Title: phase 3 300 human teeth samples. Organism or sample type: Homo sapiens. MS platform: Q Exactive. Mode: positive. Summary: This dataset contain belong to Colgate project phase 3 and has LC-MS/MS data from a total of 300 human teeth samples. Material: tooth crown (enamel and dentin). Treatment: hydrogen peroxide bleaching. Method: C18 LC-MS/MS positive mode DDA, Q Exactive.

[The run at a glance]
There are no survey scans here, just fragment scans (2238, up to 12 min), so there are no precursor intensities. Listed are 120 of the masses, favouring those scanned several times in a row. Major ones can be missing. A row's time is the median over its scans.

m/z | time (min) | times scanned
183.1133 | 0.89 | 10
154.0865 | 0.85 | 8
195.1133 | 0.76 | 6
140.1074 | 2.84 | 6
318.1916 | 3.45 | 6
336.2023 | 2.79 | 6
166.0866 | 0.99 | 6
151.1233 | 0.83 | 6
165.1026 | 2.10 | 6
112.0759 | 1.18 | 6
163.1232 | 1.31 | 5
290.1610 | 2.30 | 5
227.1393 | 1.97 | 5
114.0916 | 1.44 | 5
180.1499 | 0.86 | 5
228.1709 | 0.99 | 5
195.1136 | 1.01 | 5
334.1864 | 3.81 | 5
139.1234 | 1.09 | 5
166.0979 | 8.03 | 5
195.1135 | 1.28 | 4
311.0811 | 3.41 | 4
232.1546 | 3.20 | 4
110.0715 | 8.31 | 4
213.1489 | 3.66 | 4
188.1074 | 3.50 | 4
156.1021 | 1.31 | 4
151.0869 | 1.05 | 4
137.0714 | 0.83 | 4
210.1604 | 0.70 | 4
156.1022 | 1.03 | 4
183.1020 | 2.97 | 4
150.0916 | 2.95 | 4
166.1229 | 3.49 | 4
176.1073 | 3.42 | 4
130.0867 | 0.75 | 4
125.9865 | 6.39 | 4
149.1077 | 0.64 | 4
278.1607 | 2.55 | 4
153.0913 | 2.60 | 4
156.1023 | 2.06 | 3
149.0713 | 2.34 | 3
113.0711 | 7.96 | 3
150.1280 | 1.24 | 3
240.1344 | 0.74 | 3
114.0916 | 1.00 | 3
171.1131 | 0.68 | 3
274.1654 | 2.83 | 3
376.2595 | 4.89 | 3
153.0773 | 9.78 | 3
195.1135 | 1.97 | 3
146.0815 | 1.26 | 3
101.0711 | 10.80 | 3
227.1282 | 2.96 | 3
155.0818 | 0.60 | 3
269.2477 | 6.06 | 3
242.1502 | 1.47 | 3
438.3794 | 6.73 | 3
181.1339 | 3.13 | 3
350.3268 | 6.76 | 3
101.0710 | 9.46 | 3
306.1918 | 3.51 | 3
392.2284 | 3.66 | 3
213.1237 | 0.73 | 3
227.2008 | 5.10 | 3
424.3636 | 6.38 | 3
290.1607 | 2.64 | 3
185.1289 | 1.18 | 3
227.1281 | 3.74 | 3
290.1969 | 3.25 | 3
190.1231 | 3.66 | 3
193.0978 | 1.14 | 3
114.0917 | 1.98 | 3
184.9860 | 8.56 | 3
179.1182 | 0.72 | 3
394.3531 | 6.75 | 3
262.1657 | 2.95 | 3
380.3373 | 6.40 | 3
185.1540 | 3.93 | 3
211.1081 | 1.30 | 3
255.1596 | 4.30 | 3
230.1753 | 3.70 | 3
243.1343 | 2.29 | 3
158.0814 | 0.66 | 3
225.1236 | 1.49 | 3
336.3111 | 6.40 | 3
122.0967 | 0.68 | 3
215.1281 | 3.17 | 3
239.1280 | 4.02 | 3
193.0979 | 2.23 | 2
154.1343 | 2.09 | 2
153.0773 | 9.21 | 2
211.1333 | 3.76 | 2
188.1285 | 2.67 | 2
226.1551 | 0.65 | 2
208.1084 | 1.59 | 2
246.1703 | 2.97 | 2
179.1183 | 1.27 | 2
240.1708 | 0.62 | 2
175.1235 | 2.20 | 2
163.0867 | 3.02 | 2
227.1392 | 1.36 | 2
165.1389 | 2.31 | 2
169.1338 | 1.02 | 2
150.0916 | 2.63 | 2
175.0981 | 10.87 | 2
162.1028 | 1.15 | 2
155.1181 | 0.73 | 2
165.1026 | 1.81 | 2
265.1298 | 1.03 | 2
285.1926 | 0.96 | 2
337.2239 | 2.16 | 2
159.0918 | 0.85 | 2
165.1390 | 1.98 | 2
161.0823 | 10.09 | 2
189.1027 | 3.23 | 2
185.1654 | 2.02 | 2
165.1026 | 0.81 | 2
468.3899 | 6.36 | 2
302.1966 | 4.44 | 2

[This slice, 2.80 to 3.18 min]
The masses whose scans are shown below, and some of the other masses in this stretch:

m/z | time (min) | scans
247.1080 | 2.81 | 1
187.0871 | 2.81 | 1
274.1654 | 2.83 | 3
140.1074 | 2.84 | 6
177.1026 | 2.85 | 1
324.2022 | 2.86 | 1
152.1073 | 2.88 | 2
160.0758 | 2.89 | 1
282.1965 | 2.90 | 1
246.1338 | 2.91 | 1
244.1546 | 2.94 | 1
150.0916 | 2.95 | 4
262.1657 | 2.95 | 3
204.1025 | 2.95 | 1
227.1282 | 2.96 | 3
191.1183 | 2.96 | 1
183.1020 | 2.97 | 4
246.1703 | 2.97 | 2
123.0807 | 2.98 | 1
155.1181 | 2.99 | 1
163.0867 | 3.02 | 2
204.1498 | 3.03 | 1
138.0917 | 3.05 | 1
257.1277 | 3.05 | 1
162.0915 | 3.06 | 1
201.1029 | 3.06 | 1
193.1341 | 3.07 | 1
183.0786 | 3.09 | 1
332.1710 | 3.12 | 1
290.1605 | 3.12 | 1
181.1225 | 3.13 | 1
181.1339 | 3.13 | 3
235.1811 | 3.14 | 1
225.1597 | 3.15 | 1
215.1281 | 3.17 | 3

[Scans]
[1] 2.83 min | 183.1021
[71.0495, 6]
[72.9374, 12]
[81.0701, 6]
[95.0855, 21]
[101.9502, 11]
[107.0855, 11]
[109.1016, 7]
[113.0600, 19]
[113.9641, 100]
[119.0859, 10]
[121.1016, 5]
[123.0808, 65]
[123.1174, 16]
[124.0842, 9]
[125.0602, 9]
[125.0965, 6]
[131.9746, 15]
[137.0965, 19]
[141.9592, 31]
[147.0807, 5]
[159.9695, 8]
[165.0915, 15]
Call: Likely formula C10H14O3 ([M+H]+, ion C10H15O3+).

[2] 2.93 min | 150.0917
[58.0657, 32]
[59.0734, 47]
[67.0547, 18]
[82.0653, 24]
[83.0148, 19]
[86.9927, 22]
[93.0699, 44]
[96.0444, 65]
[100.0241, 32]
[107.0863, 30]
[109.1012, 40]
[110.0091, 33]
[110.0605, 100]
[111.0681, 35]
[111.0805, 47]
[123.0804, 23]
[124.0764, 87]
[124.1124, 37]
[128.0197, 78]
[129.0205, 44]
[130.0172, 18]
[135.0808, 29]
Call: The ion is C9H12NO+.
Assigned peaks:
  58.0657 = C3H8N+ loss of C6H4O
  67.0547 = C5H7+ loss of C4H5NO
  82.0653 = C5H8N+ loss of C4H4O
  93.0699 = C7H9+ loss of C2H3NO
  96.0444 = C5H6NO+ loss of C4H6
  107.0863 = C8H11+ loss of HNCO
  110.0605 = C6H8NO+ loss of C3H4
  111.0805 = C7H11O+ loss of C2HN
  123.0804 = C8H11O+ loss of HCN
  124.0764 = C7H10NO+ loss of C2H2

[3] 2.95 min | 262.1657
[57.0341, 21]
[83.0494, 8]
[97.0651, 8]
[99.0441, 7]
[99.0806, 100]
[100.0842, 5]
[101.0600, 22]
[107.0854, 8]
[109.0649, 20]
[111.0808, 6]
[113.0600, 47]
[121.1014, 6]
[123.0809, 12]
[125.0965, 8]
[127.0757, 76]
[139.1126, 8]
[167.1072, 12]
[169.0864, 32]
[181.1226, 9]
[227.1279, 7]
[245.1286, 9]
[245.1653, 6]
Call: Likely formula C12H20O5 ([M+NH4]+, ion C12H24NO5+).
Assigned peaks:
  57.0341 = C3H5O+
  83.0494 = C5H7O+ loss of C7H17NO4
  97.0651 = C6H9O+ loss of C6H15NO4
  99.0441 = C5H7O2+ loss of C7H17NO3
  99.0806 = C6H11O+ loss of C6H13NO4
  101.0600 = C5H9O2+ loss of C7H15NO3
  107.0854 = C8H11+
  109.0649 = C7H9O+
  111.0808 = C7H11O+ loss of C5H13NO4
  113.0600 = C6H9O2+ loss of C6H15NO3
  121.1014 = C9H13+
  123.0809 = C8H11O+
  125.0965 = C8H13O+ loss of C4H11NO4
  127.0757 = C7H11O2+ loss of C5H13NO3
  139.1126 = C9H15O+ loss of C3H9NO4
  167.1072 = C10H15O2+
  169.0864 = C9H13O3+
  181.1226 = C11H17O2+
  227.1279 = C12H19O4+ loss of H2O + NH3

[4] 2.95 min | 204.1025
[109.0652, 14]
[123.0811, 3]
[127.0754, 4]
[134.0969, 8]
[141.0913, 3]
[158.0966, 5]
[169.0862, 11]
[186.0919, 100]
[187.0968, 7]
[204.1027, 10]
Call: Likely formula C12H13NO2 ([M+H]+, ion C12H14NO2+).
Candidates for C12H13NO2 [M+H]+, with the chance of each:
  3-[(phenylamino)methylidene]pentane-2,4-dione, CC(=O)C(=CNc1ccccc1)C(C)=O: 0.25
  other: 0.75
Assigned peaks:
  109.0652 = C7H9O+ loss of C5H5NO
  134.0969 = C9H12N+ loss of C3H2O2
  158.0966 = C11H12N+ loss of CH2O2
  186.0919 = C12H12NO+ loss of H2O
  204.1027 = C12H14NO2+ precursor

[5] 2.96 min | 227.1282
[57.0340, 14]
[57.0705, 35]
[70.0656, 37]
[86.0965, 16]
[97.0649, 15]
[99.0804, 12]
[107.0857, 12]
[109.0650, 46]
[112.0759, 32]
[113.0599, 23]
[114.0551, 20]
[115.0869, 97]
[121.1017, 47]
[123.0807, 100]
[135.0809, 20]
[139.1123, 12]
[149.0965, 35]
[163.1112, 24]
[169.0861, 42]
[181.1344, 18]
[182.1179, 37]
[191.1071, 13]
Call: Comes out with scan 3, and together they fit one molecule, C12H20O5, as [M+NH4]+ there and [M+H-H2O]+ here. From this scan alone: Neutral losses: 2 H2O to 191.1071, CH2O2 + H2O to 163.1112. By mass alone: 149.0965 C10H13O+, 139.1123 C9H15O+, 135.0809 C9H11O+, 123.0807 C8H11O+, 121.1017 C9H13+, 113.0599 C6H9O2+, 109.0650 C7H9O+, 107.0857 C8H11+, 99.0804 C6H11O+, 97.0649 C6H9O+, 86.0965 C5H12N+, 70.0656 C4H8N+, 57.0705 C4H9+, 57.0340 C3H5O+. No confident formula. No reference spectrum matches.

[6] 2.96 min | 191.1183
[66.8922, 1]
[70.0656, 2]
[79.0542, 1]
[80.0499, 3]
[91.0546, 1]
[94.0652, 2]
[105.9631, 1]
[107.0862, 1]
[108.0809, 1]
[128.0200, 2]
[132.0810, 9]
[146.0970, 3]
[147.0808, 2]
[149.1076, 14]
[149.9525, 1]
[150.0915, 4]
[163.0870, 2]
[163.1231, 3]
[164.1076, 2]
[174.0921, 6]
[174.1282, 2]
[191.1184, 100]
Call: The ion is C11H15N2O+.
Assigned peaks:
  70.0656 = C4H8N+ loss of C7H7NO
  79.0542 = C6H7+ loss of C5H8N2O
  80.0499 = C5H6N+ loss of C6H9NO
  91.0546 = C7H7+ loss of C4H8N2O
  94.0652 = C6H8N+ loss of C5H7NO
  107.0862 = C8H11+ loss of C3H4N2O
  108.0809 = C7H10N+ loss of C4H5NO
  132.0810 = C9H10N+ loss of C2H5NO
  146.0970 = C10H12N+ loss of CH3NO
  147.0808 = C10H11O+ loss of CH4N2
  149.1076 = C9H13N2+ loss of C2H2O
  150.0915 = C9H12NO+ loss of C2H3N
  163.0870 = C9H11N2O+ loss of C2H4
  163.1231 = C10H15N2+ loss of CO
  164.1076 = C10H14NO+ loss of HCN
  174.0921 = C11H12NO+ loss of NH3
  191.1184 = C11H15N2O+ precursor

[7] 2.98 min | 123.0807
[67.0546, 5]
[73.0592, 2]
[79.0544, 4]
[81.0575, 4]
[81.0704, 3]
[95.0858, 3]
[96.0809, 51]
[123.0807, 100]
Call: Likely formula C8H10O ([M+H]+, ion C8H11O+).

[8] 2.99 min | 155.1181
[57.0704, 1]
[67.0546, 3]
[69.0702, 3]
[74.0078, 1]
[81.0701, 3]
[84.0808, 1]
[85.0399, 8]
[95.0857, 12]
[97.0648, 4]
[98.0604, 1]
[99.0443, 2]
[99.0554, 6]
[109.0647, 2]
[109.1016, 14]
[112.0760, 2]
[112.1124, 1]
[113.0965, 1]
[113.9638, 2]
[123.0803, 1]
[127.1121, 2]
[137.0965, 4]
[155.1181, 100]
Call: Likely formula C8H14N2O ([M+H]+, ion C8H15N2O+).
Candidates for C8H14N2O [M+H]+, with the chance of each:
  4-pentyl-1,3-dihydroimidazol-2-one, CCCCCc1c[nH]c(=O)[nH]1: 0.13
  other: 0.87
Assigned peaks:
  57.0704 = C4H9+ loss of C4H6N2O
  67.0546 = C5H7+ loss of C3H8N2O
  69.0702 = C5H9+ loss of C3H6N2O
  81.0701 = C6H9+ loss of C2H6N2O
  84.0808 = C5H10N+ loss of C3H5NO
  85.0399 = C3H5N2O+ loss of C5H10
  95.0857 = C7H11+ loss of CH4N2O
  97.0648 = C6H9O+ loss of C2H6N2
  98.0604 = C5H8NO+ loss of C3H7N
  99.0554 = C4H7N2O+ loss of C4H8
  109.0647 = C7H9O+ loss of CH6N2
  112.0760 = C6H10NO+ loss of C2H5N
  112.1124 = C7H14N+ loss of HNCO
  113.0965 = C7H13O+ loss of CH2N2
  155.1181 = C8H15N2O+ precursor

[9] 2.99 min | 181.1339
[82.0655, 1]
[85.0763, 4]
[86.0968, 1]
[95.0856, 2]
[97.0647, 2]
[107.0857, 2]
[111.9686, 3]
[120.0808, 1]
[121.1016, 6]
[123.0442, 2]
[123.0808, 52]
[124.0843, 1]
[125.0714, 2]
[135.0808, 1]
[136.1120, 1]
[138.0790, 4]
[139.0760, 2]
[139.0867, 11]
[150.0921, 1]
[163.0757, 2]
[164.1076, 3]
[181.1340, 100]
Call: The ion is C10H17N2O+.
Assigned peaks:
  85.0763 = C4H9N2+ loss of C6H8O
  97.0647 = C6H9O+ loss of C4H8N2
  121.1016 = C9H13+ loss of CH4N2O
  123.0808 = C8H11O+ loss of C2H6N2
  139.0867 = C7H11N2O+ loss of C3H6
  164.1076 = C10H14NO+ loss of NH3
  181.1340 = C10H17N2O+ precursor

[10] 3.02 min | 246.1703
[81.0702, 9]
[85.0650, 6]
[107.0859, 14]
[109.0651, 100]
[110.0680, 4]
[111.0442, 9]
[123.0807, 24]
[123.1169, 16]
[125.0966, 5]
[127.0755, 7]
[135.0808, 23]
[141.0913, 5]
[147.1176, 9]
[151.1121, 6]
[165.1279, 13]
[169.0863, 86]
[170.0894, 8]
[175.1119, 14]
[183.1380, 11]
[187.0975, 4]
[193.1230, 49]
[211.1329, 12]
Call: Likely formula C12H20O4 ([M+NH4]+, ion C12H24NO4+).
Assigned peaks:
  81.0702 = C6H9+ loss of C6H15NO4
  85.0650 = C5H9O+ loss of C7H15NO3
  107.0859 = C8H11+
  109.0651 = C7H9O+
  111.0442 = C6H7O2+
  123.0807 = C8H11O+
  123.1169 = C9H15+ loss of C3H9NO4
  125.0966 = C8H13O+ loss of C4H11NO3
  127.0755 = C7H11O2+ loss of C5H13NO2
  135.0808 = C9H11O+
  141.0913 = C8H13O2+ loss of C4H11NO2
  147.1176 = C11H15+
  151.1121 = C10H15O+
  165.1279 = C11H17O+
  169.0863 = C9H13O3+
  175.1119 = C12H15O+
  183.1380 = C11H19O2+ loss of CH5NO2
  193.1230 = C12H17O2+ loss of 2 H2O + NH3
  211.1329 = C12H19O3+ loss of H2O + NH3

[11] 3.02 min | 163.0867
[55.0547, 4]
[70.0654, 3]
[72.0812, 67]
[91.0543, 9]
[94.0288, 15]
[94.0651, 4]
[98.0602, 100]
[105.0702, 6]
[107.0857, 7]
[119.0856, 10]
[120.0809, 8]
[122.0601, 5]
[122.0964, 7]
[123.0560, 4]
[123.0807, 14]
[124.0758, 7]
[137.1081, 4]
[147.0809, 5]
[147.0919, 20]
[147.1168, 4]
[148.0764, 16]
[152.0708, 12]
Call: Ion formula probably C9H11N2O+.
Assigned peaks:
  55.0547 = C4H7+ loss of C5H4N2O
  91.0543 = C7H7+ loss of C2H4N2O
  94.0288 = C5H4NO+ loss of C4H7N
  98.0602 = C5H8NO+ loss of C4H3N
  105.0702 = C8H9+ loss of CH2N2O
  107.0857 = C8H11+ loss of CN2O
  120.0809 = C8H10N+ loss of HNCO
  122.0601 = C7H8NO+ loss of C2H3N
  123.0560 = C6H7N2O+ loss of C3H4
  123.0807 = C8H11O+ loss of CN2
  124.0758 = C7H10NO+ loss of C2HN

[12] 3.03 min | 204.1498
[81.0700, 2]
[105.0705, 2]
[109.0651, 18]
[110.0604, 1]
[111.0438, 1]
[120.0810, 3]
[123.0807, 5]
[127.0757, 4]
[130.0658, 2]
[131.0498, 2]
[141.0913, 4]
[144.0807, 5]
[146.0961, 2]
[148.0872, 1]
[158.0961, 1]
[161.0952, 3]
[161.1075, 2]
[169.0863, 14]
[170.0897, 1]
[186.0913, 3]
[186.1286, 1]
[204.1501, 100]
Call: By mass alone: 161.1075 C10H13N2+, 148.0872 C8H10N3+, 144.0807 C10H10N+, 130.0658 C9H8N+, 120.0810 C8H10N+, 105.0705 C8H9+, 81.0700 C6H9+. No confident formula. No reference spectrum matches.

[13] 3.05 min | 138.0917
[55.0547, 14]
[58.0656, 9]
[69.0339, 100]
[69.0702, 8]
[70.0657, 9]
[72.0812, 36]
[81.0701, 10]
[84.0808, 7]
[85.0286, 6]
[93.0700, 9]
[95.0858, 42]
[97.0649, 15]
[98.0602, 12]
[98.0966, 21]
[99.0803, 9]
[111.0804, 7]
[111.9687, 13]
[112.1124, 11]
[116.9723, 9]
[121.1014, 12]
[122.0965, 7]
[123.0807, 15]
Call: The ion is C8H12NO+.
Assigned peaks:
  55.0547 = C4H7+ loss of C4H5NO
  58.0656 = C3H8N+ loss of C5H4O
  69.0339 = C4H5O+ loss of C4H7N
  69.0702 = C5H9+ loss of C3H3NO
  70.0657 = C4H8N+ loss of C4H4O
  72.0812 = C4H10N+ loss of C4H2O
  81.0701 = C6H9+ loss of C2H3NO
  84.0808 = C5H10N+ loss of C3H2O
  93.0700 = C7H9+ loss of CH3NO
  95.0858 = C7H11+ loss of HNCO
  97.0649 = C6H9O+ loss of C2H3N
  98.0602 = C5H8NO+ loss of C3H4
  99.0803 = C6H11O+ loss of C2HN
  111.0804 = C7H11O+ loss of HCN

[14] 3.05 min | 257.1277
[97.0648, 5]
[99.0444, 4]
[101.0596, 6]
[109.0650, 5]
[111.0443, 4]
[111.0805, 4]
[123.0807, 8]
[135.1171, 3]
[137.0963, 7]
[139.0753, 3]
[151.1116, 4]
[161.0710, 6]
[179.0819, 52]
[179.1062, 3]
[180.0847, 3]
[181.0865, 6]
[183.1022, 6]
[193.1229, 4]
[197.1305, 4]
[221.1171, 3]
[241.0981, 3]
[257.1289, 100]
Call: Ion formula probably C15H17N2O2+.
Assigned peaks:
  97.0648 = C6H9O+ loss of C9H8N2O
  99.0444 = C5H7O2+ loss of C10H10N2
  101.0596 = C5H9O2+ loss of C10H8N2
  109.0650 = C7H9O+ loss of C8H8N2O
  111.0443 = C6H7O2+ loss of C9H10N2
  111.0805 = C7H11O+ loss of C8H6N2O
  123.0807 = C8H11O+ loss of C7H6N2O
  137.0963 = C9H13O+ loss of C6H4N2O
  139.0753 = C8H11O2+ loss of C7H6N2
  161.0710 = C9H9N2O+ loss of C6H8O
  179.0819 = C9H11N2O2+ loss of C6H6
  179.1062 = C11H15O2+ loss of C4H2N2
  241.0981 = C14H13N2O2+ loss of CH4
  257.1289 = C15H17N2O2+ precursor

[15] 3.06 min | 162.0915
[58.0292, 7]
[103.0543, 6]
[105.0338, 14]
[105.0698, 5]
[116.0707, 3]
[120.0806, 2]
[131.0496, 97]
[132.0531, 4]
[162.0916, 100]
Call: The ion is C10H12NO+.
Assigned peaks:
  58.0292 = C2H4NO+ loss of C8H8
  103.0543 = C8H7+ loss of C2H5NO
  105.0338 = C7H5O+ loss of C3H7N
  105.0698 = C8H9+ loss of C2H3NO
  131.0496 = C9H7O+ loss of CH5N
  162.0916 = C10H12NO+ precursor

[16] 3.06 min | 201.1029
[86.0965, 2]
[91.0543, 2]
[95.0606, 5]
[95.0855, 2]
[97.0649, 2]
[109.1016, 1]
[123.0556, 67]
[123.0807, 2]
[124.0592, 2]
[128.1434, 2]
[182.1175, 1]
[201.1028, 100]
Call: Likely formula C12H12N2O ([M+H]+, ion C12H13N2O+).
Assigned peaks:
  95.0606 = C5H7N2+ loss of C7H6O
  123.0556 = C6H7N2O+ loss of C6H6
  201.1028 = C12H13N2O+ precursor

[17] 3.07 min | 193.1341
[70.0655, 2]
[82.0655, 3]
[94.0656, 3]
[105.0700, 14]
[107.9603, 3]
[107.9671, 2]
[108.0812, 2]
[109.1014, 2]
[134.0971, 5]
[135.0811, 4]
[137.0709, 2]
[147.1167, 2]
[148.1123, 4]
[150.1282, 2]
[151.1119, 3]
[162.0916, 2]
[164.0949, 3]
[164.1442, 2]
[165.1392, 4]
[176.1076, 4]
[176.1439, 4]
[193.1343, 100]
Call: Ion formula probably C11H17N2O+.
Assigned peaks:
  70.0655 = C4H8N+ loss of C7H9NO
  82.0655 = C5H8N+ loss of C6H9NO
  94.0656 = C6H8N+ loss of C5H9NO
  105.0700 = C8H9+ loss of C3H8N2O
  108.0812 = C7H10N+ loss of C4H7NO
  109.1014 = C8H13+ loss of C3H4N2O
  134.0971 = C9H12N+ loss of C2H5NO
  135.0811 = C9H11O+ loss of C2H6N2
  137.0709 = C7H9N2O+ loss of C4H8
  148.1123 = C10H14N+ loss of CH3NO
  150.1282 = C10H16N+ loss of HNCO
  151.1119 = C10H15O+ loss of CH2N2
  162.0916 = C10H12NO+ loss of CH5N
  164.0949 = C9H12N2O+•
  165.1392 = C10H17N2+ loss of CO
  176.1076 = C11H14NO+ loss of NH3
  193.1343 = C11H17N2O+ precursor

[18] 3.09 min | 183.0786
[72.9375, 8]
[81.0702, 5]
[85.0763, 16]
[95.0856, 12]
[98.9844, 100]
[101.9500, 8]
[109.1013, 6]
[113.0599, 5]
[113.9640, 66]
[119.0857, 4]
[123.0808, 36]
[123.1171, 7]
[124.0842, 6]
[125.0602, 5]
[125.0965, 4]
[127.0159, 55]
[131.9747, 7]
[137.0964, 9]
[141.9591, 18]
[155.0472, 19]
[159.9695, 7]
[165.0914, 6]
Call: Likely Triethyl phosphate, CCOP(=O)(OCC)OCC or a close isomer (C6H15O4P, [M+H]+).
Candidates for C6H15O4P [M+H]+, with the chance of each:
  Triethyl phosphate, CCOP(=O)(OCC)OCC: 0.48
  other: 0.52
Assigned peaks:
  81.0702 = C6H9+
  98.9844 = H4O4P+ loss of C6H12
  127.0159 = C2H8O4P+ loss of C4H8
  155.0472 = C4H12O4P+ loss of C2H4

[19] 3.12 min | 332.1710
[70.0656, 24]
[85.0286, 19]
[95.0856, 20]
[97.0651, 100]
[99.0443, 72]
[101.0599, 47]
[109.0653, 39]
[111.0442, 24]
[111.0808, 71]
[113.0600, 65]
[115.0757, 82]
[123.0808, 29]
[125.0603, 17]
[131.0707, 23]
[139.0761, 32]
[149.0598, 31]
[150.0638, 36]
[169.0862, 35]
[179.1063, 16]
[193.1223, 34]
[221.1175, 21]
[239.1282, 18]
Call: Ion formula probably C15H26NO7+.
Assigned peaks:
  85.0286 = C4H5O2+
  95.0856 = C7H11+
  97.0651 = C6H9O+
  99.0443 = C5H7O2+
  101.0599 = C5H9O2+
  109.0653 = C7H9O+
  111.0442 = C6H7O2+
  111.0808 = C7H11O+
  113.0600 = C6H9O2+
  115.0757 = C6H11O2+
  123.0808 = C8H11O+
  125.0603 = C7H9O2+
  131.0707 = C6H11O3+
  139.0761 = C8H11O2+ loss of C7H15NO5
  149.0598 = C9H9O2+
  169.0862 = C9H13O3+ loss of C6H13NO4
  179.1063 = C11H15O2+ loss of C4H11NO5
  193.1223 = C12H17O2+ loss of C3H9NO5
  221.1175 = C13H17O3+
  239.1282 = C13H19O4+ loss of C2H7NO3

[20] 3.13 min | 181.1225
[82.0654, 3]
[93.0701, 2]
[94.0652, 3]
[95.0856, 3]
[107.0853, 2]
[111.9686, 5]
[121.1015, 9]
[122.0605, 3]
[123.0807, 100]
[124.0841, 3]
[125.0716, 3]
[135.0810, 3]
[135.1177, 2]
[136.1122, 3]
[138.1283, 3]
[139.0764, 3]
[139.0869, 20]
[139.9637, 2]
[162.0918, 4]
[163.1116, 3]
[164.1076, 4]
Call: The ion is C11H17O2+. A better scan would help confirm this.
Assigned peaks:
  121.1015 = C9H13+ loss of C2H4O2
  123.0807 = C8H11O+ loss of C3H6O

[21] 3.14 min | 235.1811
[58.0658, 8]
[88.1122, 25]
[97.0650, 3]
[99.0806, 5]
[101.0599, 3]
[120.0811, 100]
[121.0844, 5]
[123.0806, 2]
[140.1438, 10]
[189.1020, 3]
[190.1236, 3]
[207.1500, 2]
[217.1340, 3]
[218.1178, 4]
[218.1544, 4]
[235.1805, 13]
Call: Likely formula C14H22N2O ([M+H]+, ion C14H23N2O+).
Assigned peaks:
  58.0658 = C3H8N+ loss of C11H15NO
  88.1122 = C5H14N+ loss of C9H9NO
  99.0806 = C6H11O+ loss of C8H12N2
  120.0811 = C8H10N+ loss of C6H13NO
  140.1438 = C9H18N+ loss of C5H5NO
  235.1805 = C14H23N2O+ precursor

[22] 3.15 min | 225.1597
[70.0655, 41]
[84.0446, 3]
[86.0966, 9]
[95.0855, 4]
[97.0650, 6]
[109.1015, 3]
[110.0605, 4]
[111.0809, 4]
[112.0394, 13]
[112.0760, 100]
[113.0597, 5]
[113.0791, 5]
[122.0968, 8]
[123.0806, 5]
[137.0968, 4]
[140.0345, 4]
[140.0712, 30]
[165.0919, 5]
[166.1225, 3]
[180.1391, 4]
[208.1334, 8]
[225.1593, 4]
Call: The ion is C12H21N2O2+.
Assigned peaks:
  70.0655 = C4H8N+ loss of C8H13NO2
  86.0966 = C5H12N+ loss of C7H9NO2
  97.0650 = C6H9O+ loss of C6H12N2O
  110.0605 = C6H8NO+ loss of C6H13NO
  111.0809 = C7H11O+ loss of C5H10N2O
  112.0394 = C5H6NO2+ loss of C7H15N
  112.0760 = C6H10NO+ loss of C6H11NO
  113.0597 = C6H9O2+ loss of C6H12N2
  122.0968 = C8H12N+ loss of C4H9NO2
  123.0806 = C8H11O+ loss of C4H10N2O
  140.0712 = C7H10NO2+ loss of C5H11N
  165.0919 = C10H13O2+ loss of C2H8N2
  208.1334 = C12H18NO2+ loss of NH3
  225.1593 = C12H21N2O2+ precursor

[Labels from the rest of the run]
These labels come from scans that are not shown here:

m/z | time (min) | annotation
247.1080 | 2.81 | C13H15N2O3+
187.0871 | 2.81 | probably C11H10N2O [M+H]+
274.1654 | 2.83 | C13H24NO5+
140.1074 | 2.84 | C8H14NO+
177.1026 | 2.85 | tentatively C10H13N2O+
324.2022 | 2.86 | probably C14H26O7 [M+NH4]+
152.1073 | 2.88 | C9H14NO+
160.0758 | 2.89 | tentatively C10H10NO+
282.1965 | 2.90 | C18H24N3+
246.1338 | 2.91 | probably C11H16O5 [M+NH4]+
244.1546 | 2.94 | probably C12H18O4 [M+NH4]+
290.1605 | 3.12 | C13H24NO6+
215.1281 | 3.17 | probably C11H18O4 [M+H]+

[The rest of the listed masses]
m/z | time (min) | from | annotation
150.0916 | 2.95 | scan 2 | C9H12NO+
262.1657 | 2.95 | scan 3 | probably C12H20O5 [M+NH4]+
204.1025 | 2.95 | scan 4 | probably C12H13NO2 [M+H]+
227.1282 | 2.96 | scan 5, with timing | probably [M+H-H2O]+ of the molecule that gives 262.1657 (C12H20O5)
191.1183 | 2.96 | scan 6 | C11H15N2O+
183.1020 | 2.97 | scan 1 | probably C10H14O3 [M+H]+
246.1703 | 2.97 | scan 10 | probably C12H20O4 [M+NH4]+
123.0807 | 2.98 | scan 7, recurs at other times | probably C8H10O [M+H]+ (perhaps background, or a peak's tail)
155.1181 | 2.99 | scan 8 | probably C8H14N2O [M+H]+
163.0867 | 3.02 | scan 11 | tentatively C9H11N2O+
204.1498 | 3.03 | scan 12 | unknown
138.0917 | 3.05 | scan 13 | C8H12NO+
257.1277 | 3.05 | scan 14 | tentatively C15H17N2O2+
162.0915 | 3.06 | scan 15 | C10H12NO+
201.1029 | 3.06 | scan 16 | probably C12H12N2O [M+H]+
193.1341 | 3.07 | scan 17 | tentatively C11H17N2O+
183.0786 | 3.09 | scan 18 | likely Triethyl phosphate or an isomer, C6H15O4P [M+H]+, usually a lab contaminant
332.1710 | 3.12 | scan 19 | tentatively C15H26NO7+
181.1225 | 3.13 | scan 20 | probably C11H17O2+
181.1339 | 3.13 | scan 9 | C10H17N2O+
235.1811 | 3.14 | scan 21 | probably C14H22N2O [M+H]+
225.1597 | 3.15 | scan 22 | C12H21N2O2+

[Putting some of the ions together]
- At 2.95 min, 2 masses probably come from one molecule, C12H20O5: 262.1657 [M+NH4]+ and 227.1282 [M+H-H2O]+.